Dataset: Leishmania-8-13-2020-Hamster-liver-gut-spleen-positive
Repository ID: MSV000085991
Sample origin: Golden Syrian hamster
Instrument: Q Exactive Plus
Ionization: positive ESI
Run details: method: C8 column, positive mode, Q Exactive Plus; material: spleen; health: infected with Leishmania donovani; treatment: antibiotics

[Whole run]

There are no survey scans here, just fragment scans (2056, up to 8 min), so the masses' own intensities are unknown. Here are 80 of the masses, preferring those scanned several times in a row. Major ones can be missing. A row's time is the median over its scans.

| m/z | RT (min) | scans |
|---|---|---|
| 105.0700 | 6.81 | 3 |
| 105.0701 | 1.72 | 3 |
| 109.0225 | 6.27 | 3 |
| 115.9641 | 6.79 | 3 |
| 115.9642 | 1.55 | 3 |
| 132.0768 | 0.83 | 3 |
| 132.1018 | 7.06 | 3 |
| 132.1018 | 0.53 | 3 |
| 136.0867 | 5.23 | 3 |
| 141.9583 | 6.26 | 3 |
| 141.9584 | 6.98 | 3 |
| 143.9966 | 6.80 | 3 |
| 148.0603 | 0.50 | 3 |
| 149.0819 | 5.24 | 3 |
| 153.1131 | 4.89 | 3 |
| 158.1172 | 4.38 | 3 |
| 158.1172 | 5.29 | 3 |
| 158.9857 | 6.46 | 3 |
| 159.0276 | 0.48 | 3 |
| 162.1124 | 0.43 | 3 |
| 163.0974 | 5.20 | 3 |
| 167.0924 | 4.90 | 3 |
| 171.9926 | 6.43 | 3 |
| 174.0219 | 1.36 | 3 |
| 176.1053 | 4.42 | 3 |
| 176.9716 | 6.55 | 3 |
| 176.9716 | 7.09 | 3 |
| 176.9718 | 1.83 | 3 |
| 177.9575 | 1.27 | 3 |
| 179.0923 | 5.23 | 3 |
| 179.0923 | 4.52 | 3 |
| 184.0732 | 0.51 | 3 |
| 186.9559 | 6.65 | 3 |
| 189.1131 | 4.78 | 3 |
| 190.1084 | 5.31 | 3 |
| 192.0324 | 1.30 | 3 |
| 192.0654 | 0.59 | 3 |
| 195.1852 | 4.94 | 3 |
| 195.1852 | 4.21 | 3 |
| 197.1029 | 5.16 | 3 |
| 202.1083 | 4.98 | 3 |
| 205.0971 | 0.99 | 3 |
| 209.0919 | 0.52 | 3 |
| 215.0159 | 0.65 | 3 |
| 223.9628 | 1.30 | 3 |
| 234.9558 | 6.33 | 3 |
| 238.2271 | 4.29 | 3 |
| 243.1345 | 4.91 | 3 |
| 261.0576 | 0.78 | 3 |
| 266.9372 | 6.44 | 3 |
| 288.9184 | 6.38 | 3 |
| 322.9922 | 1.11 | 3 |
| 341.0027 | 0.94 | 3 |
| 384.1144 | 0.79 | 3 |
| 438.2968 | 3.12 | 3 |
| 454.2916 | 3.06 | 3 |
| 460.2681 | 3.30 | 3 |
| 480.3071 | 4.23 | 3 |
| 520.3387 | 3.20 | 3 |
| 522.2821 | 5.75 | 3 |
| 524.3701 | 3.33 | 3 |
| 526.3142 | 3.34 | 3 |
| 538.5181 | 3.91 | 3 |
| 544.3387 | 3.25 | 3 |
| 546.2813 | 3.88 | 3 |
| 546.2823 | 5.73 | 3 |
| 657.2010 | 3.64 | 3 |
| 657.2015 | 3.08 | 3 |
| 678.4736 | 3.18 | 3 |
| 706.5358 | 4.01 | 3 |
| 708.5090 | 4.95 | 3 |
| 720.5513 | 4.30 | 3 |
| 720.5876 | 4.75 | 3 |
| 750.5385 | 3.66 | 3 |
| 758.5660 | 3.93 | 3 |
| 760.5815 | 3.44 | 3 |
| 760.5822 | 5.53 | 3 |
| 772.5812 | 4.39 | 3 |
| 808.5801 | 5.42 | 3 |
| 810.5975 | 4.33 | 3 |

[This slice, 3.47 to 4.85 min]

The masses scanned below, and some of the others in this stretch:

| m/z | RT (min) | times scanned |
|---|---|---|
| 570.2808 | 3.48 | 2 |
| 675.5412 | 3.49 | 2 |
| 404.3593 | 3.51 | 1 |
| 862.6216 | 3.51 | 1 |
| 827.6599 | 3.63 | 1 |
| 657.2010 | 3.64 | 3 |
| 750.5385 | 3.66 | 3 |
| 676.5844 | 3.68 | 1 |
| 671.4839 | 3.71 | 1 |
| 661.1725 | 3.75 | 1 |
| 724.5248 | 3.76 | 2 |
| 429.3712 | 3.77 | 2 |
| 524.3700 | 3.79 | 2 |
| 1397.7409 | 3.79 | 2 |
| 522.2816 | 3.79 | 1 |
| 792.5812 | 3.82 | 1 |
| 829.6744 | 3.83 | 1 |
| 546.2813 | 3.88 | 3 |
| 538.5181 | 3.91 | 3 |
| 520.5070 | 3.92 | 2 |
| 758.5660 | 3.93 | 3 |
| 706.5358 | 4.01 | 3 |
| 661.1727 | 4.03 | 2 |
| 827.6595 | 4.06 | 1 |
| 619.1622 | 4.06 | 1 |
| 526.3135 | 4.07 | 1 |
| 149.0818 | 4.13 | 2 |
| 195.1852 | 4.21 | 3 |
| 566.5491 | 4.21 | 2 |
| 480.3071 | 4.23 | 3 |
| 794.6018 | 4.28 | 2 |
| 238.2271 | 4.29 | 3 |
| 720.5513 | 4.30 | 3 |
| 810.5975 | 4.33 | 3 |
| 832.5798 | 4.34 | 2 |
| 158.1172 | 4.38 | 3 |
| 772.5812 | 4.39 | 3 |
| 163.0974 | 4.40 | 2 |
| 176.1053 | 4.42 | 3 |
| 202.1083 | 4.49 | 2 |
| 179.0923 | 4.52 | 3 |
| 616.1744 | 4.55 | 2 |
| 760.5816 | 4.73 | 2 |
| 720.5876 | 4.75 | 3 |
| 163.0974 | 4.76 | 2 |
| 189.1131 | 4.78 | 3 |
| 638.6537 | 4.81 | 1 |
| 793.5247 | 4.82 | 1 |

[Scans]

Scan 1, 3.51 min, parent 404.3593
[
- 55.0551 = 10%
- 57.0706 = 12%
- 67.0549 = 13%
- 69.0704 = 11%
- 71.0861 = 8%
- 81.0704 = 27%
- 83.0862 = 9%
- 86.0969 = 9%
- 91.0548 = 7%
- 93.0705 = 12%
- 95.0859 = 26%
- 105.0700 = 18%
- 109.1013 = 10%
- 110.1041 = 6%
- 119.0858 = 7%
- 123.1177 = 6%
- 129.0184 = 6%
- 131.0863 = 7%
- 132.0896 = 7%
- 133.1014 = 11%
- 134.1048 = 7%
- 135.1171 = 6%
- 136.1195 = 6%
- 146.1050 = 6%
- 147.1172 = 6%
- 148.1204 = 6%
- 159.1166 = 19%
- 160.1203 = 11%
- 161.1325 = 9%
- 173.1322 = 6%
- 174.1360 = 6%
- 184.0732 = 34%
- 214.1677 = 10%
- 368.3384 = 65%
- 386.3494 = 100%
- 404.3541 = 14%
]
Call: Mass differences fit H2O to 386.3494. Fragments with one fitting formula: 173.1322 C13H17+, 161.1325 C12H17+, 159.1166 C12H15+, 147.1172 C11H15+, 135.1171 C10H15+, 133.1014 C10H13+, 131.0863 C10H11+, 123.1177 C9H15+, 119.0858 C9H11+, 109.1013 C8H13+, 105.0700 C8H9+, 95.0859 C7H11+, 93.0705 C7H9+, 91.0548 C7H7+, 86.0969 C5H12N+, 83.0862 C6H11+, 81.0704 C6H9+, 71.0861 C5H11+, 69.0704 C5H9+, 67.0549 C5H7+, 57.0706 C4H9+, 55.0551 C4H7+. No confident formula. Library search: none.

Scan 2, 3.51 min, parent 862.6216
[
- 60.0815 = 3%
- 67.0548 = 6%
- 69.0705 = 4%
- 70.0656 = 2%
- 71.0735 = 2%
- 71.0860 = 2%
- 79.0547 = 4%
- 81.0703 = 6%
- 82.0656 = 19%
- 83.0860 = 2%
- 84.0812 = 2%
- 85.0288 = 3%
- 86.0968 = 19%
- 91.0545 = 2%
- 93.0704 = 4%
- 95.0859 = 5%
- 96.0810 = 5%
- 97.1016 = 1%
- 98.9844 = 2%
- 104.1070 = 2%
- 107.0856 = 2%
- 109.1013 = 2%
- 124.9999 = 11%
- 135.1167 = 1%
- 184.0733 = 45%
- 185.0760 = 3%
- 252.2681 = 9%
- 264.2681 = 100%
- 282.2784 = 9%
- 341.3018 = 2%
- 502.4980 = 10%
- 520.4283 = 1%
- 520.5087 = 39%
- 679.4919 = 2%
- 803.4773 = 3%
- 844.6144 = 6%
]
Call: Fragments with one fitting formula: 95.0859 C7H11+, 86.0968 C5H12N+, 82.0656 C5H8N+, 81.0703 C6H9+, 67.0548 C5H7+. No confident formula. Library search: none.

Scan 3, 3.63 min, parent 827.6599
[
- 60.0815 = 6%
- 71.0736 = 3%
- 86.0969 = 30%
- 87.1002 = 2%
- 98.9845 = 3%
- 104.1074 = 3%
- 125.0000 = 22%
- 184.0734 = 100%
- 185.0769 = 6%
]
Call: Fragments with one fitting formula: 86.0969 C5H12N+, 60.0815 C3H10N+. No confident formula. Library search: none.

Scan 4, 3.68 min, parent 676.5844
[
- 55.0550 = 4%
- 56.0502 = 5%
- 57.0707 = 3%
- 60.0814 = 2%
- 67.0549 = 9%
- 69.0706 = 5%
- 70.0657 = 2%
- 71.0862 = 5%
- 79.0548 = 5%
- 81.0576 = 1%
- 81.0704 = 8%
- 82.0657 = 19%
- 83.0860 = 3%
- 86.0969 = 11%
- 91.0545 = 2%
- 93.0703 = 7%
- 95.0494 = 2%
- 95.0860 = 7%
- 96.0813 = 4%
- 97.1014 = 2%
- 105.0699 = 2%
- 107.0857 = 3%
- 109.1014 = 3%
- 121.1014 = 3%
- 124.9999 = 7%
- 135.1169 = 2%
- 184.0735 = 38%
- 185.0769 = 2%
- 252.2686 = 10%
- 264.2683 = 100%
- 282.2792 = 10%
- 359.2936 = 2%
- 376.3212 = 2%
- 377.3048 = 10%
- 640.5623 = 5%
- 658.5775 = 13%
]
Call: Mass differences fit H2O to 658.5775. Fragments with one fitting formula: 95.0860 C7H11+, 93.0703 C7H9+, 86.0969 C5H12N+, 82.0657 C5H8N+, 81.0704 C6H9+, 69.0706 C5H9+, 67.0549 C5H7+. No confident formula. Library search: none.

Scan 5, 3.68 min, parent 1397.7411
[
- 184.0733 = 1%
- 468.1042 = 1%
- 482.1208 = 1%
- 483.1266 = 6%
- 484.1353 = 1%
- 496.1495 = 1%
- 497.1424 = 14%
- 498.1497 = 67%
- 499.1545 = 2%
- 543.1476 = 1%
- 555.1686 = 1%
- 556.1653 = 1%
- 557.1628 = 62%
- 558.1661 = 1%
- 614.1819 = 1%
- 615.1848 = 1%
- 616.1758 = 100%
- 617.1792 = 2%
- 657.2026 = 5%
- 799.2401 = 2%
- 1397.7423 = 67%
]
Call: Best ion formula, uncertain: C64H119O28P2+. Another ion of the same compound would help confirm this. Much of the strong signal is not assigned to this ion.

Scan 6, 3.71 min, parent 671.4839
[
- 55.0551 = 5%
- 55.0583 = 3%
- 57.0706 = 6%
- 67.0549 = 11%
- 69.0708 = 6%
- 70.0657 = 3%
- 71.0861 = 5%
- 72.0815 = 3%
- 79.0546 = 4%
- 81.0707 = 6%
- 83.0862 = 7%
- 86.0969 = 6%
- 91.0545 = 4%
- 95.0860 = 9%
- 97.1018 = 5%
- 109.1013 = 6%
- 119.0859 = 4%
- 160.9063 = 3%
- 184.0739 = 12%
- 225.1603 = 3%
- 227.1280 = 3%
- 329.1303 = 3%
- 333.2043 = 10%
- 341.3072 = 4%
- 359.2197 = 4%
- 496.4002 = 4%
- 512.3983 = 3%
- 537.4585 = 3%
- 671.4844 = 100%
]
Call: Fragments with one fitting formula: 119.0859 C9H11+, 109.1013 C8H13+, 97.1018 C7H13+, 95.0860 C7H11+, 91.0545 C7H7+, 86.0969 C5H12N+, 83.0862 C6H11+, 81.0707 C6H9+, 79.0546 C6H7+, 72.0815 C4H10N+, 71.0861 C5H11+, 70.0657 C4H8N+, 69.0708 C5H9+, 67.0549 C5H7+, 57.0706 C4H9+, 55.0551 C4H7+. No confident formula. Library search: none.

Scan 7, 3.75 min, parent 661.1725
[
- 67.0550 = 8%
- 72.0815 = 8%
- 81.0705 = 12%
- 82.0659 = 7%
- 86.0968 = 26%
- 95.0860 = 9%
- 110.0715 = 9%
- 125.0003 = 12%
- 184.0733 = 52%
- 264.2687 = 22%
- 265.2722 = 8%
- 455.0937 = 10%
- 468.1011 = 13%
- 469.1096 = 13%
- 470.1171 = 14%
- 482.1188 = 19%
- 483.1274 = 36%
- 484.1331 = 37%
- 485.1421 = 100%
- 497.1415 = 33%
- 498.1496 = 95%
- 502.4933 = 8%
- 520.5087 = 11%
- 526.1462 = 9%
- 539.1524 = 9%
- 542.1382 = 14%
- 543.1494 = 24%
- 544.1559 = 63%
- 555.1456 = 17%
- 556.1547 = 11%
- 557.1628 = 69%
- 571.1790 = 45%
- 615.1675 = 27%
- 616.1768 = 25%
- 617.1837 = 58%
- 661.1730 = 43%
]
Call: Mass differences fit CO2 to 617.1837, C6H8O6 to 485.1421. Fragments with one fitting formula: 110.0715 C5H8N3+, 95.0860 C7H11+, 86.0968 C5H12N+, 82.0659 C5H8N+, 81.0705 C6H9+, 72.0815 C4H10N+, 67.0550 C5H7+. Ranked ion formulas (unconfirmed): C26H33N2O18+, score 0.28. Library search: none.

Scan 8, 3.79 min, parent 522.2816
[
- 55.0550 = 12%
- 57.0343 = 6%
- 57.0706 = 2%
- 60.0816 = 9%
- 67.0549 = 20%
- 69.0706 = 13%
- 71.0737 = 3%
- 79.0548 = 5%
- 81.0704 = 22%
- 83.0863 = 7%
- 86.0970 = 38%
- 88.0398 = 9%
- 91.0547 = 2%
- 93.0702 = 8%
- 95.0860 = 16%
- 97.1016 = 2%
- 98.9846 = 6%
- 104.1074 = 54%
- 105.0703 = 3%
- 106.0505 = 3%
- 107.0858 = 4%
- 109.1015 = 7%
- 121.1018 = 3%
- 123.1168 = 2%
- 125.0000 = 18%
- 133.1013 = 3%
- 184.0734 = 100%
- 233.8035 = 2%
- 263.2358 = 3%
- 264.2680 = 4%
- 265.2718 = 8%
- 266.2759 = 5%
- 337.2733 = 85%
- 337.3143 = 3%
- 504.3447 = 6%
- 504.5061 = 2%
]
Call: Tentatively the lipid LPS 18:2 (C24H44NO9P, [M+H]+). This scan alone may not settle the call. Confidence 0.55.
Annotated peaks:
55.0550 C4H7+
57.0343 C3H5O+
60.0816 C3H10N+
67.0549 C5H7+
69.0706 C5H9+
79.0548 C6H7+
81.0704 C6H9+
83.0863 C6H11+
86.0970 C5H12N+
88.0398 C3H6NO2+
93.0702 C7H9+
95.0860 C7H11+
98.9846 H4O4P+
104.1074 C5H14NO+
107.0858 C8H11+
109.1015 C8H13+
125.0000 C2H6O4P+
184.0734 C5H15NO4P+
337.2733 C21H37O3+

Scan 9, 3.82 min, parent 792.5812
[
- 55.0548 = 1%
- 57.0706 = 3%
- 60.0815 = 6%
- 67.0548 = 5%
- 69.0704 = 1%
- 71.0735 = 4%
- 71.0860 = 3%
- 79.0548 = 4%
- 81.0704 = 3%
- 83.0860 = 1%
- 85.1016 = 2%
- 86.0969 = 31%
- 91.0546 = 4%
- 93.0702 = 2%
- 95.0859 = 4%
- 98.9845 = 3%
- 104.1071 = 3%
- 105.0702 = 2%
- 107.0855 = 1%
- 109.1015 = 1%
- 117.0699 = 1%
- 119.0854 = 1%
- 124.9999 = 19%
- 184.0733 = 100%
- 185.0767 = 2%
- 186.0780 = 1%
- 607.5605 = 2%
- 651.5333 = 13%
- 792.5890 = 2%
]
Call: Fragments with one fitting formula: 86.0969 C5H12N+, 60.0815 C3H10N+. No confident formula. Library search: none.

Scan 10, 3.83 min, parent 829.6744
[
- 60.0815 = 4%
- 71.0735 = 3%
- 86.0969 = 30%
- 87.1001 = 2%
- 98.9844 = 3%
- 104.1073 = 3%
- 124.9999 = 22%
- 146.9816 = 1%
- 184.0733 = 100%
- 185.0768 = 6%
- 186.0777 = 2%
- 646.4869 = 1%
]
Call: Best ion formula, uncertain: C47H94N2O7P+. Confidence 0.64.
Annotated peaks:
60.0815 C3H10N+
86.0969 C5H12N+
124.9999 C2H6O4P+
184.0733 C5H15NO4P+

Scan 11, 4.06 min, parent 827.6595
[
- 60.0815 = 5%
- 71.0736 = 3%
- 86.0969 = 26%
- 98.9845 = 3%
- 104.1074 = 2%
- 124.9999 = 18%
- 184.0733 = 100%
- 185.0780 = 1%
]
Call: Fragments with one fitting formula: 86.0969 C5H12N+, 60.0815 C3H10N+. No confident formula. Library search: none.

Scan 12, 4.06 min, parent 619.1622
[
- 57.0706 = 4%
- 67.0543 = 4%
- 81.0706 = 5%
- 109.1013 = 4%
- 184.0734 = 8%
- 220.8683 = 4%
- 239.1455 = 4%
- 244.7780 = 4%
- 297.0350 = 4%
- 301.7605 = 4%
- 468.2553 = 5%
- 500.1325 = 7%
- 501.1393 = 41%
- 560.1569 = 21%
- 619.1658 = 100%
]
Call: Ranked ion formulas (unconfirmed): C27H32NaO15+, score 0.56; C29H31O15+, score 0.43. If right, neutral C27H32O15, [M+Na]+. If C27H32NaO15+: peaks explained: 109.1013 C8H13+, 81.0706 C6H9+, 67.0543 C5H7+, 57.0706 C4H9+. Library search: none.

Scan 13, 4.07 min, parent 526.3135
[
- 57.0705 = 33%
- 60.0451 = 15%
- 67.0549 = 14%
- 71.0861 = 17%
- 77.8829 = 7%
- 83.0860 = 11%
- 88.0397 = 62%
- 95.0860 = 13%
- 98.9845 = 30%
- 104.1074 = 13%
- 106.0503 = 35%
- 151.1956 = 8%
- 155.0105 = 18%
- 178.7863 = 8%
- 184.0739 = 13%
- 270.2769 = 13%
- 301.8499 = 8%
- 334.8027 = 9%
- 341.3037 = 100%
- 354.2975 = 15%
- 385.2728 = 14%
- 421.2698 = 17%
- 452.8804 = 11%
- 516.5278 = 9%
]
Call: The ion is C24H49NO9P+. Confidence 1.00.
Annotated peaks:
57.0705 C4H9+
60.0451 C2H6NO+
67.0549 C5H7+
71.0861 C5H11+
83.0860 C6H11+
88.0397 C3H6NO2+
95.0860 C7H11+
98.9845 H4O4P+
104.1074 C5H14NO+
106.0503 C3H8NO3+
155.0105 C3H8O5P+
184.0739 C5H15NO4P+
385.2728 C18H42O6P+

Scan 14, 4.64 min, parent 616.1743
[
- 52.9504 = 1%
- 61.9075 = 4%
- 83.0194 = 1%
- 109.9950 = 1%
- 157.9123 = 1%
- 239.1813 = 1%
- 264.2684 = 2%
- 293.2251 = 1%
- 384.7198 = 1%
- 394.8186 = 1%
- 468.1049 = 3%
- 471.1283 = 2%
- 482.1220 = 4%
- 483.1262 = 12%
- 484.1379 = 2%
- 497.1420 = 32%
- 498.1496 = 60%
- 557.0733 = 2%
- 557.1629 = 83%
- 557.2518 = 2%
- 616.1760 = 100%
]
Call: Ranked ion formulas (unconfirmed): C24H36NNaO14P+, score 0.08. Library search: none.

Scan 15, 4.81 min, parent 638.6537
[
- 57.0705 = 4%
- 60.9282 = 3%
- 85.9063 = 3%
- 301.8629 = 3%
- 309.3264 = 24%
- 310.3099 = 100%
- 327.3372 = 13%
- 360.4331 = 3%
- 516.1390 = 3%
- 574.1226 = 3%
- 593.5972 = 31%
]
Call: Mass differences fit C2H7N to 593.5972. Ranked ion formulas (unconfirmed): C40H84N3O2+, score 0.35. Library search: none.

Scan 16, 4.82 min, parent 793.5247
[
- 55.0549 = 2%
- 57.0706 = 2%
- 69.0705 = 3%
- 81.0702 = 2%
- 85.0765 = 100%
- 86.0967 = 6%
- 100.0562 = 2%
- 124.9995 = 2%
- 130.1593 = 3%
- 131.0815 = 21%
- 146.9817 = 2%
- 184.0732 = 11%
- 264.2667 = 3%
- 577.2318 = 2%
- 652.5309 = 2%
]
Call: Fragments with one fitting formula: 131.0815 C5H11N2O2+, 86.0967 C5H12N+, 85.0765 C4H9N2+. No confident formula. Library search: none.

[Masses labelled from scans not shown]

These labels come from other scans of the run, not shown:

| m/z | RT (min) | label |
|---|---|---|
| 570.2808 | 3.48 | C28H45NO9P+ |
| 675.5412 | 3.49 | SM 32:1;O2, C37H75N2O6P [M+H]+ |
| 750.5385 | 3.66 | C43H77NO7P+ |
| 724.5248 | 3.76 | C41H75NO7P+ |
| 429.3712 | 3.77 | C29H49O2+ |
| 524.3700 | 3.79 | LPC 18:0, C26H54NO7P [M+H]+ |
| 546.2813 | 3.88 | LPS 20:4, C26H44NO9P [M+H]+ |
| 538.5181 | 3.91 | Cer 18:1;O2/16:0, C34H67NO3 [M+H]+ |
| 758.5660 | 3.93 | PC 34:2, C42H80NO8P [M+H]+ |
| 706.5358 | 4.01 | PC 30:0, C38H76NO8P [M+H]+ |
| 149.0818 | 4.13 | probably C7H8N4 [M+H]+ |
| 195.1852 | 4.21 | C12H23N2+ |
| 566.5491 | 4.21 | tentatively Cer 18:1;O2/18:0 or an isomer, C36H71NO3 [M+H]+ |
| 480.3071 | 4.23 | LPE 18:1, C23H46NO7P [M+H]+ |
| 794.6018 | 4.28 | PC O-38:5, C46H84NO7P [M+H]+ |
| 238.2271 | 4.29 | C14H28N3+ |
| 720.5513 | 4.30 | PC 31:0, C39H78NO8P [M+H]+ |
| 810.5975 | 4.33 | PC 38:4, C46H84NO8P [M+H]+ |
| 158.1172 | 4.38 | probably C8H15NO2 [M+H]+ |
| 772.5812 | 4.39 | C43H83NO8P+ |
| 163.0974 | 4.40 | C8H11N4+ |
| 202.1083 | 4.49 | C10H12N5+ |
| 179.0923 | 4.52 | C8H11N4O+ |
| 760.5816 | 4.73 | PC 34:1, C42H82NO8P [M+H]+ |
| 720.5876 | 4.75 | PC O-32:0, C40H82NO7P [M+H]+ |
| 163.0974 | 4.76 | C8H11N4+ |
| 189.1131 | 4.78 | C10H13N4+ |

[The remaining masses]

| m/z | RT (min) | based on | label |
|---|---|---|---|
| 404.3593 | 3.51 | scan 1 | unknown |
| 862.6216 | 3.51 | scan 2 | unknown |
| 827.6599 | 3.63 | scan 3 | unknown |
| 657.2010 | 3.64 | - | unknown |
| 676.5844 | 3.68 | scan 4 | unknown |
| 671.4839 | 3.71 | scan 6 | unknown |
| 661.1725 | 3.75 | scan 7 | unknown |
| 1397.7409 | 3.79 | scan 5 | tentatively C64H119O28P2+ (the spectrum may be mixed) |
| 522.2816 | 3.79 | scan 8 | tentatively LPS 18:2, C24H44NO9P [M+H]+ |
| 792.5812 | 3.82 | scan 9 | unknown |
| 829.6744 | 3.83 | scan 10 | tentatively C47H94N2O7P+ |
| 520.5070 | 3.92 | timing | probably [M+H-H2O]+ of the molecule that gives 538.5181 (Cer 18:1;O2/16:0) |
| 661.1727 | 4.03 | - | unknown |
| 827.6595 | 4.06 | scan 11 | unknown |
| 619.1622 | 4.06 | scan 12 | unknown |
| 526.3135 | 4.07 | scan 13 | C24H49NO9P+ |
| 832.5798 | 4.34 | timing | probably [M+Na]+ of the molecule that gives 810.5975 (PC 38:4) |
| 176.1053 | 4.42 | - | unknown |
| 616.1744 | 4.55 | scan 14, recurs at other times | unknown (perhaps background, or a peak's tail) |
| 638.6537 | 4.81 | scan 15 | unknown |
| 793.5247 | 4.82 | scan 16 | unknown |

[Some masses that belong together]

- At 3.91 min, 2 masses probably come from one molecule, Cer 18:1;O2/16:0 (C34H67NO3): 538.5181 [M+H]+ and 520.5070 [M+H-H2O]+.
- At 4.33 min, 2 masses probably come from one molecule, PC 38:4 (C46H84NO8P): 810.5975 [M+H]+ and 832.5798 [M+Na]+.